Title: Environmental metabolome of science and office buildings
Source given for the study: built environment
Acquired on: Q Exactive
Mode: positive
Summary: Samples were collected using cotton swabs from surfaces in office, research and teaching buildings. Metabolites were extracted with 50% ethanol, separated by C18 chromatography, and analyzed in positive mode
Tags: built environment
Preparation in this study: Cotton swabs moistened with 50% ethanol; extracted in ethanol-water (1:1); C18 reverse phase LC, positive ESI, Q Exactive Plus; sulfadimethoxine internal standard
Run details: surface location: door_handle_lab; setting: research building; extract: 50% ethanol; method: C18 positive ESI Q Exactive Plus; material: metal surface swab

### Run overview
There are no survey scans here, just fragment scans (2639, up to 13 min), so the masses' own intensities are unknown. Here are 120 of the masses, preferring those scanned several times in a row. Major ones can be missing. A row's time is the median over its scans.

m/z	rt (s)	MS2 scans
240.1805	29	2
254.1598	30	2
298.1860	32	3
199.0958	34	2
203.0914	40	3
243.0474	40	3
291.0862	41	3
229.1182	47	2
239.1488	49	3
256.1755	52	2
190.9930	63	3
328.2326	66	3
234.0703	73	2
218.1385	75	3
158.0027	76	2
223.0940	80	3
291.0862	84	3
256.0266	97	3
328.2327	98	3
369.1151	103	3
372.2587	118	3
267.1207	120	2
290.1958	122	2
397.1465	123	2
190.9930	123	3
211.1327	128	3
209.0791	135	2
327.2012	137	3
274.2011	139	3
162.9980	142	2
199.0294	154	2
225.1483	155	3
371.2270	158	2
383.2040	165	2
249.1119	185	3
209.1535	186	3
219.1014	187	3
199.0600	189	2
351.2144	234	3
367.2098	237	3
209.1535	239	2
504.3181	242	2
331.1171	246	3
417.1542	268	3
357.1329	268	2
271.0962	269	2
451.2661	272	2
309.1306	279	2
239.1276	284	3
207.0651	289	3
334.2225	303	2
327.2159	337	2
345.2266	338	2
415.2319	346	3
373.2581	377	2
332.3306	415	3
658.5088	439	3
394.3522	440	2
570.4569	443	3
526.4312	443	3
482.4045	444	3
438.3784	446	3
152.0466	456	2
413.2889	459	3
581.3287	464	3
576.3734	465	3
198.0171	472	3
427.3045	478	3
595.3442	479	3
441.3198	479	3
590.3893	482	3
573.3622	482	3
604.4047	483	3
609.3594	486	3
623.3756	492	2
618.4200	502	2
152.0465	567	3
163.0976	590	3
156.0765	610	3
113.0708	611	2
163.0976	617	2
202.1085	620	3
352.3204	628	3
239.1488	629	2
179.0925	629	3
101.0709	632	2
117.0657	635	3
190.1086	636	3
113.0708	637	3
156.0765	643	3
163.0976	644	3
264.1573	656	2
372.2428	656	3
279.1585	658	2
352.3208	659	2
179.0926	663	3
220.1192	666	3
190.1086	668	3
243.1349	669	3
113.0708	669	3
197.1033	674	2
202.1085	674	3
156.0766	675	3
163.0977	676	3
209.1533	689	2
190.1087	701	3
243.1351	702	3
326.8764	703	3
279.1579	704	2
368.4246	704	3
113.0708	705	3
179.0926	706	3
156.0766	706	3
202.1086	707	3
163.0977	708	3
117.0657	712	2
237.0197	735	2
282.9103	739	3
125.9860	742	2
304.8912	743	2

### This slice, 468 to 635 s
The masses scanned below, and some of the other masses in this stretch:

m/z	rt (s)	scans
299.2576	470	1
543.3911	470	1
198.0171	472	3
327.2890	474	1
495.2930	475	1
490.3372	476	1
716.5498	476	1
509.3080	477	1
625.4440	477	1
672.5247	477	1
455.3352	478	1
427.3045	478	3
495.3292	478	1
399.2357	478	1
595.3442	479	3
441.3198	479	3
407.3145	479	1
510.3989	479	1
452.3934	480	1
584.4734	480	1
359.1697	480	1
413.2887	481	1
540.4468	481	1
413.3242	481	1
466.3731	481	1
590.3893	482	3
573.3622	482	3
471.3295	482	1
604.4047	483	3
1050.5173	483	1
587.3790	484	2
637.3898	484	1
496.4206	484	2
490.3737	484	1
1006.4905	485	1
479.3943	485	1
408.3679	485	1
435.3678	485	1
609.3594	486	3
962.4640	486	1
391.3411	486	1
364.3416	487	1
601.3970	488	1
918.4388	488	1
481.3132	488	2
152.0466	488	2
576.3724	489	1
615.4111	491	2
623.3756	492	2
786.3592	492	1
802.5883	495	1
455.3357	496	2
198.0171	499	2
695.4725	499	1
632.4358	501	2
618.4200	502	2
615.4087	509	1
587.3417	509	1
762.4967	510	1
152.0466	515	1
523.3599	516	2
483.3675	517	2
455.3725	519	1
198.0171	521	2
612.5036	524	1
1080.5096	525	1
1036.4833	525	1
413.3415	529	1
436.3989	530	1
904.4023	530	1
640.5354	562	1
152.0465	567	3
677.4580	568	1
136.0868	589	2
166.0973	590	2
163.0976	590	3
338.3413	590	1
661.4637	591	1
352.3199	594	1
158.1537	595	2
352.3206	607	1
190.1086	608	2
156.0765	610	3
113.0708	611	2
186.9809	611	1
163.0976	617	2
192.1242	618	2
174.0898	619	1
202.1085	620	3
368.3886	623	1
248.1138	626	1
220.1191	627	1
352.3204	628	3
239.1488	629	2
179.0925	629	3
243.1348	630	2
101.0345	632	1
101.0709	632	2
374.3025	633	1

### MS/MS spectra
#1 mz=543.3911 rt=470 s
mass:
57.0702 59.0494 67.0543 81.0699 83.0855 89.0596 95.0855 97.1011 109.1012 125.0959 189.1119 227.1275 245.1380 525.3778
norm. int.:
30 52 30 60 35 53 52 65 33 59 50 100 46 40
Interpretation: Best ion formula, uncertain: C30H55O8+.
Peaks: 525.3778 C30H53O7+ (H2O lost); 245.1380 C12H21O5+; 227.1275 C12H19O4+; 189.1119 C9H17O4+; 125.0959 C8H13O+; 109.1012 C8H13+; 97.1011 C7H13+; 95.0855 C7H11+; 83.0855 C6H11+; 81.0699 C6H9+; 67.0543 C5H7+; 59.0494 C3H7O+; 57.0702 C4H9+

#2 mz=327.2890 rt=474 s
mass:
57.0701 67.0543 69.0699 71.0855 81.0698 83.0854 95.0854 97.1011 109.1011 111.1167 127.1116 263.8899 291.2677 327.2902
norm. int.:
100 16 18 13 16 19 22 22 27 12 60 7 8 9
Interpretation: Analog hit: 3-hydroxystearic acid | CCCCCCCCCCCCCCCC(O)CC(=O)O | [M+H-H2O]+ | delta +44.0262 | +C2H4O. That gives C20H39O3+. The formula is firmer than the structure.
Peaks: 327.2902 C20H39O3+ precursor; 291.2677 C20H35O+ (2 H2O lost); 127.1116 C8H15O+; 111.1167 C8H15+; 109.1011 C8H13+; 97.1011 C7H13+; 95.0854 C7H11+; 83.0854 C6H11+; 81.0698 C6H9+; 71.0855 C5H11+; 69.0699 C5H9+; 67.0543 C5H7+; 57.0701 C4H9+

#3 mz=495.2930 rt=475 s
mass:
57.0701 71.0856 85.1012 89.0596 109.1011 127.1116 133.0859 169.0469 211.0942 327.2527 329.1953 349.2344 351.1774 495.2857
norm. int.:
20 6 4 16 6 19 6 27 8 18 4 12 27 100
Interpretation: Mass differences fit C6H10O4 to 349.2344. Small ions: 133.0859 C6H13O3+, 127.1116 C8H15O+, 109.1011 C8H13+, 89.0596 C4H9O2+, 85.1012 C6H13+, 71.0856 C5H11+, 57.0701 C4H9+. Commonly read as 133.0859 (polyethylene glycol unit), 89.0596 (polyethylene glycol unit), though other structures fit. Tentative formulas, best first: C25H44NaO8+ 0.20. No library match.

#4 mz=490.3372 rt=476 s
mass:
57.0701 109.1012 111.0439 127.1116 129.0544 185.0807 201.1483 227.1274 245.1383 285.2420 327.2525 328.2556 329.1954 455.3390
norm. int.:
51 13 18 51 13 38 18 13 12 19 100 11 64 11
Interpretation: Best ion formula, uncertain: C25H48NO8+.
Peaks: 329.1954 C17H29O6+; 327.2525 C19H35O4+; 285.2420 C17H33O3+; 245.1383 C12H21O5+; 227.1274 C12H19O4+; 201.1483 C11H21O3+; 185.0807 C9H13O4+; 129.0544 C6H9O3+; 127.1116 C8H15O+; 111.0439 C6H7O2+; 109.1012 C8H13+; 57.0701 C4H9+

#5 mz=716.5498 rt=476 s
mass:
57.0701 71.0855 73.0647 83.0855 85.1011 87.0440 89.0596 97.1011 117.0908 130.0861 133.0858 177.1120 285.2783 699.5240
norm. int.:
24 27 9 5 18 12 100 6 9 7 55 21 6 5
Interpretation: Tentatively CCCCCCCCCCCCCCOCCOCCOCCOCCOCCOCCOCCOCCOCCOCCOCCO or a related isomer (C36H74O12, [M+NH4]+).
Peaks: 699.5240 C36H75O12+ (NH3 lost); 285.2783 C18H37O2+; 177.1120 C8H17O4+; 133.0858 C6H13O3+; 117.0908 C6H13O2+; 97.1011 C7H13+; 89.0596 C4H9O2+; 87.0440 C4H7O2+; 85.1011 C6H13+; 83.0855 C6H11+; 73.0647 C4H9O+; 71.0855 C5H11+; 57.0701 C4H9+

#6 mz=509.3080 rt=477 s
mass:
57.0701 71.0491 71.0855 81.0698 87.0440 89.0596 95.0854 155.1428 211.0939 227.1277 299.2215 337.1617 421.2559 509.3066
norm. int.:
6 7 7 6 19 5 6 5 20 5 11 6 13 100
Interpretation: Best ion formula, uncertain: C26H46NaO8+.
Peaks: 509.3066 C26H46NaO8+ precursor; 421.2559 C22H38NaO6+ (C4H8O2 lost); 337.1617 C16H26NaO6+; 299.2215 C17H31O4+; 227.1277 C12H19O4+; 211.0939 C9H16NaO4+; 155.1428 C10H19O+; 95.0854 C7H11+; 89.0596 C4H9O2+; 87.0440 C4H7O2+; 81.0698 C6H9+; 71.0855 C5H11+; 71.0491 C4H7O+; 57.0701 C4H9+

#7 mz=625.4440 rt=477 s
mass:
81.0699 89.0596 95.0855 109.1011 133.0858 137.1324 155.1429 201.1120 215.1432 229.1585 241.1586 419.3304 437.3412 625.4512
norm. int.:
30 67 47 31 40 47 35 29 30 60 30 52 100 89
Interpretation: Small ions: 155.1429 C10H19O+, 137.1324 C10H17+, 133.0858 C6H13O3+, 109.1011 C8H13+, 95.0855 C7H11+, 89.0596 C4H9O2+, 81.0699 C6H9+. Commonly read as 133.0858 (polyethylene glycol unit), 89.0596 (polyethylene glycol unit), though other structures fit. No formula scored well. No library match.

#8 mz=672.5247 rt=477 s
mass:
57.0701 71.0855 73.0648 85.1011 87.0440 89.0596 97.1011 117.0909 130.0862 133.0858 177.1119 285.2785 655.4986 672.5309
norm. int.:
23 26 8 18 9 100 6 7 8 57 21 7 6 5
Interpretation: Tentatively CCCCCCCCCCCCCCOCCOCCOCCOCCOCCOCCOCCOCCOCCOCCO or a related isomer (C34H70O11, [M+NH4]+). Class: Organooxygen compounds.
Peaks: 672.5309 C34H74NO11+ precursor; 655.4986 C34H71O11+ (NH3 lost); 285.2785 C18H37O2+; 177.1119 C8H17O4+; 133.0858 C6H13O3+; 117.0909 C6H13O2+; 97.1011 C7H13+; 89.0596 C4H9O2+; 87.0440 C4H7O2+; 85.1011 C6H13+; 73.0648 C4H9O+; 71.0855 C5H11+; 57.0701 C4H9+

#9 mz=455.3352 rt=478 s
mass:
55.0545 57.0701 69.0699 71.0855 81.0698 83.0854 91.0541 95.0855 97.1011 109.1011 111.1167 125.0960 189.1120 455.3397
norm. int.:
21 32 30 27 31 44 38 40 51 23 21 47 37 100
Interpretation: Tentative formulas, best first: C26H47O6+ 0.53. Top candidate: [M+H]+ of C26H46O6. Assuming C26H47O6+: fragments: 189.1120 C9H17O4+, 125.0960 C8H13O+, 111.1167 C8H15+, 109.1011 C8H13+, 97.1011 C7H13+, 95.0855 C7H11+, 91.0541 C7H7+, 83.0854 C6H11+, 81.0698 C6H9+, 71.0855 C5H11+, 69.0699 C5H9+, 57.0701 C4H9+, 55.0545 C4H7+. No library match. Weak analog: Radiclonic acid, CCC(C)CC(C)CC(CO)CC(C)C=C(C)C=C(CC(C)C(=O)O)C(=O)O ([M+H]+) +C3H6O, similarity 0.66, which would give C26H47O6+.

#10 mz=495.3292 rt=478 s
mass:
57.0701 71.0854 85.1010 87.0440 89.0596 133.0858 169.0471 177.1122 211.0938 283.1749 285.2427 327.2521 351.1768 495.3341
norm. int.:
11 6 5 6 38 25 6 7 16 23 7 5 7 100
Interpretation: Small ions: 133.0858 C6H13O3+, 89.0596 C4H9O2+, 87.0440 C4H7O2+, 85.1010 C6H13+, 71.0854 C5H11+, 57.0701 C4H9+. Commonly read as 133.0858 (polyethylene glycol unit), 89.0596 (polyethylene glycol unit), though other structures fit. No formula scored well. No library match.

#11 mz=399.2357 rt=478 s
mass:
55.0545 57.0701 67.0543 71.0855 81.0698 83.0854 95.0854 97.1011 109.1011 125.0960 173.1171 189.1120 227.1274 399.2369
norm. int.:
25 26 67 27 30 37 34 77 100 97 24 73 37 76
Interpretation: Best ion formula, uncertain: C24H32NO4+. What was isolated is the M+1 isotope of that ion.

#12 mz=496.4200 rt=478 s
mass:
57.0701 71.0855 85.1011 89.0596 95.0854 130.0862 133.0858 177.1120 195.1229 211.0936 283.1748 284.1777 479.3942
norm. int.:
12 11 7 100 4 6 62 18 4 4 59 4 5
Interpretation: Likely formula C26H54O7 ([M+NH4]+, ion C26H58NO7+).
Peaks: 479.3942 C26H55O7+ (NH3 lost); 283.1748 C12H27O7+; 195.1229 C8H19O5+; 95.0854 C7H11+; 85.1011 C6H13+; 71.0855 C5H11+; 57.0701 C4H9+

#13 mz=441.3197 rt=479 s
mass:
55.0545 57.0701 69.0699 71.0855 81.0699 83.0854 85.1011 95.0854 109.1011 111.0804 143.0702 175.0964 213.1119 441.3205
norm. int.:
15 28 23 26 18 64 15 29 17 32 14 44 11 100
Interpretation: Best ion formula, uncertain: C25H45O6+.
Peaks: 441.3205 C25H45O6+ precursor; 213.1119 C11H17O4+; 175.0964 C8H15O4+; 143.0702 C7H11O3+; 111.0804 C7H11O+; 109.1011 C8H13+; 95.0854 C7H11+; 85.1011 C6H13+; 83.0854 C6H11+; 81.0699 C6H9+; 71.0855 C5H11+; 69.0699 C5H9+; 57.0701 C4H9+; 55.0545 C4H7+

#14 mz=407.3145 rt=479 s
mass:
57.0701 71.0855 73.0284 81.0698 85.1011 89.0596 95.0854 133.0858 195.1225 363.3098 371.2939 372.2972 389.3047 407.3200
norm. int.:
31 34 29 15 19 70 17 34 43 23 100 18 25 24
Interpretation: Likely formula C25H42O4 ([M+H]+, ion C25H43O4+).
Peaks: 407.3200 C25H43O4+ precursor; 389.3047 C25H41O3+ (H2O lost); 371.2939 C25H39O2+ (2 H2O lost); 95.0854 C7H11+; 85.1011 C6H13+; 81.0698 C6H9+; 73.0284 C3H5O2+; 71.0855 C5H11+; 57.0701 C4H9+

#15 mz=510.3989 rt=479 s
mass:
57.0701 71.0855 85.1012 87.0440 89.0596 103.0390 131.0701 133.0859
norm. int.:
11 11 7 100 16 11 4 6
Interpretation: Likely formula C26H52O8 ([M+NH4]+, ion C26H56NO8+).
Possible structures for C26H52O8 [M+NH4]+ (probability): CCCCCCCCCCCCCCOCCOCCOCCOCCOCCOCC(=O)O 0.26; other 0.74
Peaks: 133.0859 C6H13O3+; 131.0701 C6H11O3+; 103.0390 C4H7O3+; 89.0596 C4H9O2+; 87.0440 C4H7O2+; 85.1012 C6H13+; 71.0855 C5H11+; 57.0701 C4H9+

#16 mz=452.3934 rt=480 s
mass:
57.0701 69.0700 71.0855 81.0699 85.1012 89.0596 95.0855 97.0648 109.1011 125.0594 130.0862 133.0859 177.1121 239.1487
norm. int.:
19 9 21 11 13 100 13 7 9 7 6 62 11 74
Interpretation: Tentatively CCCCCCCCCCCCCCOCCOCCOCCOCCOCCO or a related isomer (C24H50O6, [M+NH4]+).
Peaks: 239.1487 C10H23O6+; 125.0594 C7H9O2+; 109.1011 C8H13+; 97.0648 C6H9O+; 95.0855 C7H11+; 85.1012 C6H13+; 81.0699 C6H9+; 71.0855 C5H11+; 69.0700 C5H9+; 57.0701 C4H9+

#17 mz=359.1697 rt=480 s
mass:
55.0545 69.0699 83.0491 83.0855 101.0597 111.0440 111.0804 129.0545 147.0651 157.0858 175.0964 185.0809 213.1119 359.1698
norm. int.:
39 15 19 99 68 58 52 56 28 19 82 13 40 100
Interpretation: Best ion formula, uncertain: C17H27O8+.
Peaks: 359.1698 C17H27O8+ precursor; 213.1119 C11H17O4+; 185.0809 C9H13O4+; 175.0964 C8H15O4+; 157.0858 C8H13O3+; 147.0651 C6H11O4+; 129.0545 C6H9O3+; 111.0804 C7H11O+; 111.0440 C6H7O2+; 101.0597 C5H9O2+; 83.0855 C6H11+; 83.0491 C5H7O+; 69.0699 C5H9+; 55.0545 C4H7+

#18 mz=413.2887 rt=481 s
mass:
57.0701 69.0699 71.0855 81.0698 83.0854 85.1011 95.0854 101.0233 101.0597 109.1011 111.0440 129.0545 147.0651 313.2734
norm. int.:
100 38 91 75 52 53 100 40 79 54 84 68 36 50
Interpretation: Best ion formula, uncertain: C23H41O6+.
Peaks: 313.2734 C19H37O3+; 147.0651 C6H11O4+; 129.0545 C6H9O3+; 111.0440 C6H7O2+; 109.1011 C8H13+; 101.0597 C5H9O2+; 101.0233 C4H5O3+; 95.0854 C7H11+; 85.1011 C6H13+; 83.0854 C6H11+; 81.0698 C6H9+; 71.0855 C5H11+; 69.0699 C5H9+; 57.0701 C4H9+

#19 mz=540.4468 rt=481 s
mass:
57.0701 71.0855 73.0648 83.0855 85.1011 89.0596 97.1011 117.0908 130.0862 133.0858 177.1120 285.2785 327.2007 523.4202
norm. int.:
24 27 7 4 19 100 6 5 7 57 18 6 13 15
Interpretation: Tentatively CCCCCCCCCCCCCCOCCOCCOCCOCCOCCOCCOCCO or a related isomer (C28H58O8, [M+NH4]+). Class: Organooxygen compounds.
Peaks: 523.4202 C28H59O8+ (NH3 lost); 327.2007 C14H31O8+; 285.2785 C18H37O2+; 117.0908 C6H13O2+; 97.1011 C7H13+; 85.1011 C6H13+; 83.0855 C6H11+; 73.0648 C4H9O+; 71.0855 C5H11+; 57.0701 C4H9+

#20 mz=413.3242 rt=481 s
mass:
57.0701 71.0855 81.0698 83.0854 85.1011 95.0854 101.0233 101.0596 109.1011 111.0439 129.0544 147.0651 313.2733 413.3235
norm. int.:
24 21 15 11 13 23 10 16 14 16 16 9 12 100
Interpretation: Best ion formula, uncertain: C24H45O5+. Another ion of the same compound would help confirm this.
Peaks: 413.3235 C24H45O5+ precursor; 313.2733 C19H37O3+; 147.0651 C6H11O4+; 129.0544 C6H9O3+; 111.0439 C6H7O2+; 109.1011 C8H13+; 101.0596 C5H9O2+; 101.0233 C4H5O3+; 95.0854 C7H11+; 85.1011 C6H13+; 83.0854 C6H11+; 81.0698 C6H9+; 71.0855 C5H11+; 57.0701 C4H9+

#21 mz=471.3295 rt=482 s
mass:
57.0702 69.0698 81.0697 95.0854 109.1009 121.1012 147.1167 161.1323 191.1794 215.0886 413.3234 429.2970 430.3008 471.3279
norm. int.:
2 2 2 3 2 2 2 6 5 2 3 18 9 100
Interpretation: Best ion formula, uncertain: C24H48NaO7+. Another ion of the same compound would help confirm this.
Peaks: 471.3279 C24H48NaO7+ precursor; 413.3234 C22H46NaO5+ (C2H2O2 lost); 215.0886 C8H16NaO5+; 191.1794 C14H23+; 161.1323 C12H17+; 147.1167 C11H15+; 121.1012 C9H13+; 109.1009 C8H13+; 95.0854 C7H11+; 81.0697 C6H9+; 69.0698 C5H9+; 57.0702 C4H9+

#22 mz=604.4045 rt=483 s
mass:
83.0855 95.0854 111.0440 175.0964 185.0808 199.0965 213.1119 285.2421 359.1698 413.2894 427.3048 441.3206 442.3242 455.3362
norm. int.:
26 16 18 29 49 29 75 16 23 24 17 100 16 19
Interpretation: Best ion formula, uncertain: C31H58NO10+.
Peaks: 455.3362 C26H47O6+; 441.3206 C25H45O6+; 427.3048 C24H43O6+; 413.2894 C23H41O6+; 359.1698 C17H27O8+; 285.2421 C17H33O3+; 213.1119 C11H17O4+; 199.0965 C10H15O4+; 185.0808 C9H13O4+; 175.0964 C8H15O4+; 111.0440 C6H7O2+; 95.0854 C7H11+; 83.0855 C6H11+

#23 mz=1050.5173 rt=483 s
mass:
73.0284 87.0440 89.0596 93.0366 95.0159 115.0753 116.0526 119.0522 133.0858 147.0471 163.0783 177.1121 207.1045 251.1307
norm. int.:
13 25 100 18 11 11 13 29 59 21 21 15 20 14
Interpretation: Small ions: 133.0858 C6H13O3+, 115.0753 C6H11O2+, 89.0596 C4H9O2+, 87.0440 C4H7O2+, 73.0284 C3H5O2+. Commonly read as 133.0858 (polyethylene glycol unit), 89.0596 (polyethylene glycol unit), though other structures fit. No formula scored well. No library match.

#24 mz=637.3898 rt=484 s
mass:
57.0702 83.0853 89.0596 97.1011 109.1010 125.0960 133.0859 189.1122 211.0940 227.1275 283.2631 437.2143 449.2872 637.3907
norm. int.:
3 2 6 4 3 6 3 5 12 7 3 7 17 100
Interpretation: Best ion formula, uncertain: C33H58NaO10+.
Peaks: 637.3907 C33H58NaO10+ precursor; 449.2872 C24H42NaO6+; 437.2143 C21H34NaO8+; 283.2631 C18H35O2+; 227.1275 C12H19O4+; 211.0940 C9H16NaO4+; 189.1122 C9H17O4+; 133.0859 C6H13O3+; 125.0960 C8H13O+; 109.1010 C8H13+; 97.1011 C7H13+; 89.0596 C4H9O2+; 83.0853 C6H11+; 57.0702 C4H9+

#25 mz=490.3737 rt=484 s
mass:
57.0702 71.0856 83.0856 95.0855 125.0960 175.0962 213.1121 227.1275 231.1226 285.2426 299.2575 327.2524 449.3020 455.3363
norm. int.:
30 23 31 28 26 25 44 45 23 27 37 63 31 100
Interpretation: Tentatively CCCCCCCCCCCC(=O)OC(CO)COC(=O)CCCCCCCC(=O)OCC or a related isomer (C26H48O7, [M+NH4]+). Class: Glycerolipids.
Peaks: 455.3363 C26H47O6+ (H2O + NH3 lost); 327.2524 C19H35O4+; 299.2575 C18H35O3+; 285.2426 C17H33O3+; 231.1226 C11H19O5+; 227.1275 C12H19O4+; 213.1121 C11H17O4+; 175.0962 C8H15O4+; 125.0960 C8H13O+; 95.0855 C7H11+; 83.0856 C6H11+; 71.0856 C5H11+; 57.0702 C4H9+

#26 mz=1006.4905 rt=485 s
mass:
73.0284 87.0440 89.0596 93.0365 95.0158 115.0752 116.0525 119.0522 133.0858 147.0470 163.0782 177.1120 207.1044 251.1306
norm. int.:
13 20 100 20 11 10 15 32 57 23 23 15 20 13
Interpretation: Small ions: 133.0858 C6H13O3+, 115.0752 C6H11O2+, 89.0596 C4H9O2+, 87.0440 C4H7O2+, 73.0284 C3H5O2+. Commonly read as 133.0858 (polyethylene glycol unit), 89.0596 (polyethylene glycol unit), though other structures fit. No formula scored well. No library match.

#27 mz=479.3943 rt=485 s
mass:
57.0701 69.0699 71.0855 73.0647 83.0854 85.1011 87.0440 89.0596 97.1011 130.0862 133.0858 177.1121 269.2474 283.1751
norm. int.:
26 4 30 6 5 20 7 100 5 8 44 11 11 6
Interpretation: Comes out with scan 12, and together they fit one molecule, C26H54O7, as [M+NH4]+ there and [M+H]+ here. Tentatively 3,6,9,12,15,18-Hexaoxadotriacontan-1-ol, CCCCCCCCCCCCCCOCCOCCOCCOCCOCCOCCO or a related isomer (C26H54O7, [M+H]+). Class: Organooxygen compounds.
Peaks: 283.1751 C12H27O7+; 97.1011 C7H13+; 87.0440 C4H7O2+; 85.1011 C6H13+; 83.0854 C6H11+; 73.0647 C4H9O+; 71.0855 C5H11+; 69.0699 C5H9+; 57.0701 C4H9+

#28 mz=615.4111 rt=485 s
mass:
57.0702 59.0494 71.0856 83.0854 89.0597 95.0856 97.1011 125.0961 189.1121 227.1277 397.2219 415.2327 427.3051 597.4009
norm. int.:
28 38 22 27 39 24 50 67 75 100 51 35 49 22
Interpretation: Best ion formula, uncertain: C33H59O10+.
Peaks: 597.4009 C33H57O9+ (H2O lost); 427.3051 C24H43O6+; 415.2327 C21H35O8+; 397.2219 C21H33O7+; 227.1277 C12H19O4+; 189.1121 C9H17O4+; 125.0961 C8H13O+; 97.1011 C7H13+; 95.0856 C7H11+; 89.0597 C4H9O2+; 83.0854 C6H11+; 71.0856 C5H11+; 59.0494 C3H7O+; 57.0702 C4H9+

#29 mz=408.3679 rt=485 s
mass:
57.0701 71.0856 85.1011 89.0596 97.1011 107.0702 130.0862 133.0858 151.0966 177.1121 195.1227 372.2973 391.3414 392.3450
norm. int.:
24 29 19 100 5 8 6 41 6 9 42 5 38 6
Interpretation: Tentatively 2-[2-[2-(2-tetradecoxyethoxy)ethoxy]ethoxy]ethanol, CCCCCCCCCCCCCCOCCOCCOCCOCCO or a related isomer (C22H46O5, [M+NH4]+). Class: Organooxygen compounds.
Peaks: 391.3414 C22H47O5+ (NH3 lost); 195.1227 C8H19O5+; 151.0966 C6H15O4+; 107.0702 C4H11O3+; 97.1011 C7H13+; 85.1011 C6H13+; 71.0856 C5H11+; 57.0701 C4H9+

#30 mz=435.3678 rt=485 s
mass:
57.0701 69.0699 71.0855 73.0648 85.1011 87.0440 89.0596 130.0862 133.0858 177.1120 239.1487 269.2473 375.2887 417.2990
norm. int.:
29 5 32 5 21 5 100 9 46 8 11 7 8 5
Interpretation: Tentatively CCCCCCCCCCCCCCOCCOCCOCCOCCOCCO or a related isomer (C24H50O6, [M+H]+).
Peaks: 239.1487 C10H23O6+; 87.0440 C4H7O2+; 85.1011 C6H13+; 73.0648 C4H9O+; 71.0855 C5H11+; 69.0699 C5H9+; 57.0701 C4H9+

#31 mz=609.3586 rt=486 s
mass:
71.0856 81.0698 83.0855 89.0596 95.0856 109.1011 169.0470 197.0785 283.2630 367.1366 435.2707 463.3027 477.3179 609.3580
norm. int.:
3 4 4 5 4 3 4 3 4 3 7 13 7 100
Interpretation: Best ion formula, uncertain: C31H54NaO10+.
Peaks: 609.3580 C31H54NaO10+ precursor; 477.3179 C26H46NaO6+; 463.3027 C25H44NaO6+; 435.2707 C23H40NaO6+; 367.1366 C16H24NaO8+; 283.2630 C18H35O2+; 197.0785 C8H14NaO4+; 169.0470 C6H10NaO4+; 109.1011 C8H13+; 95.0856 C7H11+; 89.0596 C4H9O2+; 83.0855 C6H11+; 81.0698 C6H9+; 71.0856 C5H11+

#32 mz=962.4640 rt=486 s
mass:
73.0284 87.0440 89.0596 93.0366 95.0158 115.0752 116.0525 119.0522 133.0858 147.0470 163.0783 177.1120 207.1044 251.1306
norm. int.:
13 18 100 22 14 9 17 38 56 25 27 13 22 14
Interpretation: Small ions: 133.0858 C6H13O3+, 115.0752 C6H11O2+, 89.0596 C4H9O2+, 87.0440 C4H7O2+, 73.0284 C3H5O2+. Commonly read as 133.0858 (polyethylene glycol unit), 89.0596 (polyethylene glycol unit), though other structures fit. No formula scored well. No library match.

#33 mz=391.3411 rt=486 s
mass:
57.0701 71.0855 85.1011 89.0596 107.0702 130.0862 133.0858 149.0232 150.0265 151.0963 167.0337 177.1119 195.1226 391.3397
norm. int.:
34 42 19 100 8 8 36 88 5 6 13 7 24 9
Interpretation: Elutes with scan 29, and the two masses fit one molecule, C22H46O5, as [M+NH4]+ there and [M+H]+ here. Tentatively 2-[2-[2-(2-tetradecoxyethoxy)ethoxy]ethoxy]ethanol, CCCCCCCCCCCCCCOCCOCCOCCOCCO or a related isomer (C22H46O5, [M+H]+). Class: Organooxygen compounds.
Peaks: 391.3397 C22H47O5+ precursor; 195.1226 C8H19O5+; 151.0963 C6H15O4+; 107.0702 C4H11O3+; 85.1011 C6H13+; 71.0855 C5H11+; 57.0701 C4H9+

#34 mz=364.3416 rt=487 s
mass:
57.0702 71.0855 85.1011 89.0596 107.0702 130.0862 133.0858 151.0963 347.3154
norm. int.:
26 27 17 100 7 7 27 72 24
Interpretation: Tentatively 2-[2-(2-tetradecoxyethoxy)ethoxy]ethanol, CCCCCCCCCCCCCCOCCOCCOCCO or a related isomer (C20H42O4, [M+NH4]+). Class: Organooxygen compounds.
Peaks: 347.3154 C20H43O4+ (NH3 lost); 151.0963 C6H15O4+; 107.0702 C4H11O3+; 85.1011 C6H13+; 71.0855 C5H11+; 57.0702 C4H9+

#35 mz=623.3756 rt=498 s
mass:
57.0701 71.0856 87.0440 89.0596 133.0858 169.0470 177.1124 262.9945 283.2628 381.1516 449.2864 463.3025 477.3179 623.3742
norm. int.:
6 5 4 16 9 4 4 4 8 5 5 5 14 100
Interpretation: Mass differences fit C6H10O4 to 477.3179. Small ions: 133.0858 C6H13O3+, 89.0596 C4H9O2+, 87.0440 C4H7O2+, 71.0856 C5H11+, 57.0701 C4H9+. Commonly read as 133.0858 (polyethylene glycol unit), 89.0596 (polyethylene glycol unit), though other structures fit. Tentative formulas, best first: C32H56NaO10+ 0.32. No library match.

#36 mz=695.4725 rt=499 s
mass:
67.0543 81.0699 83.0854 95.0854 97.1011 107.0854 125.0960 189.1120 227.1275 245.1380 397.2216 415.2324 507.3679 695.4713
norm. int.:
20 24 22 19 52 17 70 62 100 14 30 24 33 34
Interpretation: Level 4: C39H66O10 | [M+H]+.
Peaks: 695.4713 C39H67O10+ precursor; 507.3679 C30H51O6+; 415.2324 C21H35O8+; 397.2216 C21H33O7+; 245.1380 C12H21O5+; 227.1275 C12H19O4+; 189.1120 C9H17O4+; 125.0960 C8H13O+; 107.0854 C8H11+; 97.1011 C7H13+; 95.0854 C7H11+; 83.0854 C6H11+; 81.0699 C6H9+; 67.0543 C5H7+

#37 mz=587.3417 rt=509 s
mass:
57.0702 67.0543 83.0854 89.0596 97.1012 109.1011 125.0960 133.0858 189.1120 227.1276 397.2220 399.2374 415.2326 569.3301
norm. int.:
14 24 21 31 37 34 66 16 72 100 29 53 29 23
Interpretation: Best ion formula, uncertain: C30H51O11+.
Peaks: 569.3301 C30H49O10+ (H2O lost); 415.2326 C21H35O8+; 399.2374 C21H35O7+; 397.2220 C21H33O7+; 227.1276 C12H19O4+; 189.1120 C9H17O4+; 133.0858 C6H13O3+; 125.0960 C8H13O+; 109.1011 C8H13+; 97.1012 C7H13+; 89.0596 C4H9O2+; 83.0854 C6H11+; 67.0543 C5H7+; 57.0702 C4H9+

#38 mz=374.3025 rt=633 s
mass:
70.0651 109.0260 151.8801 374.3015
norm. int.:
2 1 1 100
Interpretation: Composition C22H41NNaO2+; not identified further. Another ion of the same compound would help confirm this.
Peaks: 374.3015 C22H41NNaO2+ precursor; 109.0260 C4H6NaO2+; 70.0651 C4H8N+

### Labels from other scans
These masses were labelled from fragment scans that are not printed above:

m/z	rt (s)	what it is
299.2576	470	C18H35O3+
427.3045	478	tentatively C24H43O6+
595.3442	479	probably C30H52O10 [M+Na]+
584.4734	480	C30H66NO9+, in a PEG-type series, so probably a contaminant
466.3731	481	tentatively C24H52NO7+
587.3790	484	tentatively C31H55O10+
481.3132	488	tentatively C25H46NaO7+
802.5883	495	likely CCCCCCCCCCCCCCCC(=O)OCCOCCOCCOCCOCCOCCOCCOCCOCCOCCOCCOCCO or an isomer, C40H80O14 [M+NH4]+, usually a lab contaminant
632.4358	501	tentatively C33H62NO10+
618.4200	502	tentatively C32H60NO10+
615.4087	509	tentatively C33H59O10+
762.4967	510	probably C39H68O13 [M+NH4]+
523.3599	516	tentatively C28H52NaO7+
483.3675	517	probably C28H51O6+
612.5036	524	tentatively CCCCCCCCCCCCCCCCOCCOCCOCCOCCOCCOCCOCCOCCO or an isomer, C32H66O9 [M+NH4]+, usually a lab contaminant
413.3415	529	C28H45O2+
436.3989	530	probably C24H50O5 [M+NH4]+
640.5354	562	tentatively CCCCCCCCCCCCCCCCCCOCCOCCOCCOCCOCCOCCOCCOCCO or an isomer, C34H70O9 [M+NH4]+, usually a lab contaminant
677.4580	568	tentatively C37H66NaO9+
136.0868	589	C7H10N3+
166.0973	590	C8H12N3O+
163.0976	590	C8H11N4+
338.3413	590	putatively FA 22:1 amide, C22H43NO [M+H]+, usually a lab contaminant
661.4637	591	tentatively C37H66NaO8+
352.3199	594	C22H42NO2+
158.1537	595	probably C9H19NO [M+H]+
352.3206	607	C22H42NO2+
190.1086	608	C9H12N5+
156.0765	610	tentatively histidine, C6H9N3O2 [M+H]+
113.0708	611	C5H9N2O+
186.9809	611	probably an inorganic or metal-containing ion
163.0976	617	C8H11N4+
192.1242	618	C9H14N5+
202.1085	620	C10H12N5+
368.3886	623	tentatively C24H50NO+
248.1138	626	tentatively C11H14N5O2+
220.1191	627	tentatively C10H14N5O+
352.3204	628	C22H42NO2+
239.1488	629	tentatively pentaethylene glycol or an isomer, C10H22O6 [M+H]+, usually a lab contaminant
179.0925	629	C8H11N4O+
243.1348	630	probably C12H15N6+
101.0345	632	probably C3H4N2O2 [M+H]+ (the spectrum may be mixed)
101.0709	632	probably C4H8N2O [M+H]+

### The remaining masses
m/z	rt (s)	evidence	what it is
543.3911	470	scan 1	tentatively C30H55O8+
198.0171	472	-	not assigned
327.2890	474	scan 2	C20H39O3+
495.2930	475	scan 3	not assigned
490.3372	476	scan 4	tentatively C25H48NO8+
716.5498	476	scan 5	tentatively CCCCCCCCCCCCCCOCCOCCOCCOCCOCCOCCOCCOCCOCCOCCOCCO or an isomer, C36H74O12 [M+NH4]+, usually a lab contaminant
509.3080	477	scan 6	tentatively C26H46NaO8+
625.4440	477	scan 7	not assigned
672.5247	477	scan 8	tentatively CCCCCCCCCCCCCCOCCOCCOCCOCCOCCOCCOCCOCCOCCOCCO or an isomer, C34H70O11 [M+NH4]+, usually a lab contaminant
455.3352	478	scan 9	not assigned
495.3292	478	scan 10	not assigned
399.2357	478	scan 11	perhaps an isotope peak of C24H32NO4+
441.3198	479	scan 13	tentatively C25H45O6+
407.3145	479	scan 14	probably C25H42O4 [M+H]+
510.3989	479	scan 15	probably C26H52O8 [M+NH4]+
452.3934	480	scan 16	tentatively CCCCCCCCCCCCCCOCCOCCOCCOCCOCCO or an isomer, C24H50O6 [M+NH4]+, usually a lab contaminant
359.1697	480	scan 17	tentatively C17H27O8+
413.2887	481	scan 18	tentatively C23H41O6+
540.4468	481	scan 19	tentatively CCCCCCCCCCCCCCOCCOCCOCCOCCOCCOCCOCCO or an isomer, C28H58O8 [M+NH4]+, usually a lab contaminant
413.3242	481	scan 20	tentatively C24H45O5+
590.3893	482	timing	probably [M+NH4]+ of the molecule that gives 595.3442 (C30H52O10)
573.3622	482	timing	probably [M+H]+ of the molecule that gives 595.3442 (C30H52O10)
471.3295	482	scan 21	tentatively C24H48NaO7+
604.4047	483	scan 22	tentatively C31H58NO10+
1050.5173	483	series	probably a PEG-type polymer or detergent, in a series with steps of C2H4O
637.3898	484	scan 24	tentatively C33H58NaO10+
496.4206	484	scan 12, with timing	probably [M+NH4]+ of the molecule that gives 479.3943 (tentatively 3,6,9,12,15,18-Hexaoxadotriacontan-1-ol or an isomer), usually a lab contaminant
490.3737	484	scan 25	tentatively CCCCCCCCCCCC(=O)OC(CO)COC(=O)CCCCCCCC(=O)OCC or an isomer, C26H48O7 [M+NH4]+
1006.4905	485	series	probably a PEG-type polymer or detergent, in a series with steps of C2H4O
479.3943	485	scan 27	tentatively 3,6,9,12,15,18-Hexaoxadotriacontan-1-ol or an isomer, C26H54O7 [M+H]+, usually a lab contaminant
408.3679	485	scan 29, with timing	probably [M+NH4]+ of the molecule that gives 391.3411 (C22H46O5), usually a lab contaminant
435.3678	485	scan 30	tentatively CCCCCCCCCCCCCCOCCOCCOCCOCCOCCO or an isomer, C24H50O6 [M+H]+, usually a lab contaminant
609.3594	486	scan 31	tentatively C31H54NaO10+
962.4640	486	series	probably a PEG-type polymer or detergent, in a series with steps of C2H4O
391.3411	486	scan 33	tentatively 2-[2-[2-(2-tetradecoxyethoxy)ethoxy]ethoxy]ethanol or an isomer, C22H46O5 [M+H]+, usually a lab contaminant
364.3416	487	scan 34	tentatively 2-[2-(2-tetradecoxyethoxy)ethoxy]ethanol or an isomer, C20H42O4 [M+NH4]+, usually a lab contaminant
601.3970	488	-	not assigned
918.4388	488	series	probably a PEG-type polymer or detergent, in a series with steps of C2H4O
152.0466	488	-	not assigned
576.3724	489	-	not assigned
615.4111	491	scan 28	tentatively C33H59O10+
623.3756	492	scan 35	not assigned
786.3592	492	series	probably a PEG-type polymer or detergent, in a series with steps of C2H4O
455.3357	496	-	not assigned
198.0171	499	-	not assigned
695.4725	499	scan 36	probably C39H66O10 [M+H]+
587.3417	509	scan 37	tentatively C30H51O11+
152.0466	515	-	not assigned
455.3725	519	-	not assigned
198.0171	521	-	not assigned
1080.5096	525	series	probably a PEG-type polymer or detergent, in a series with steps of C2H4O
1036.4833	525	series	probably a PEG-type polymer or detergent, in a series with steps of C2H4O
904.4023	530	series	probably a PEG-type polymer or detergent, in a series with steps of C2H4O
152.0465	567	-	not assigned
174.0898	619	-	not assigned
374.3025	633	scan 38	probably C22H41NNaO2+

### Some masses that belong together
- At 479 s, 3 masses probably come from one molecule, C30H52O10: 595.3442 [M+Na]+, 573.3622 [M+H]+ and 590.3893 [M+NH4]+.
- At 485 s, 2 masses probably come from one molecule, tentatively 3,6,9,12,15,18-Hexaoxadotriacontan-1-ol or an isomer (C26H54O7), usually a lab contaminant: 479.3943 [M+H]+ and 496.4206 [M+NH4]+.
- At 486 s, 2 masses probably come from one molecule, tentatively 2-[2-[2-(2-tetradecoxyethoxy)ethoxy]ethoxy]ethanol or an isomer (C22H46O5), usually a lab contaminant: 391.3411 [M+H]+ and 408.3679 [M+NH4]+.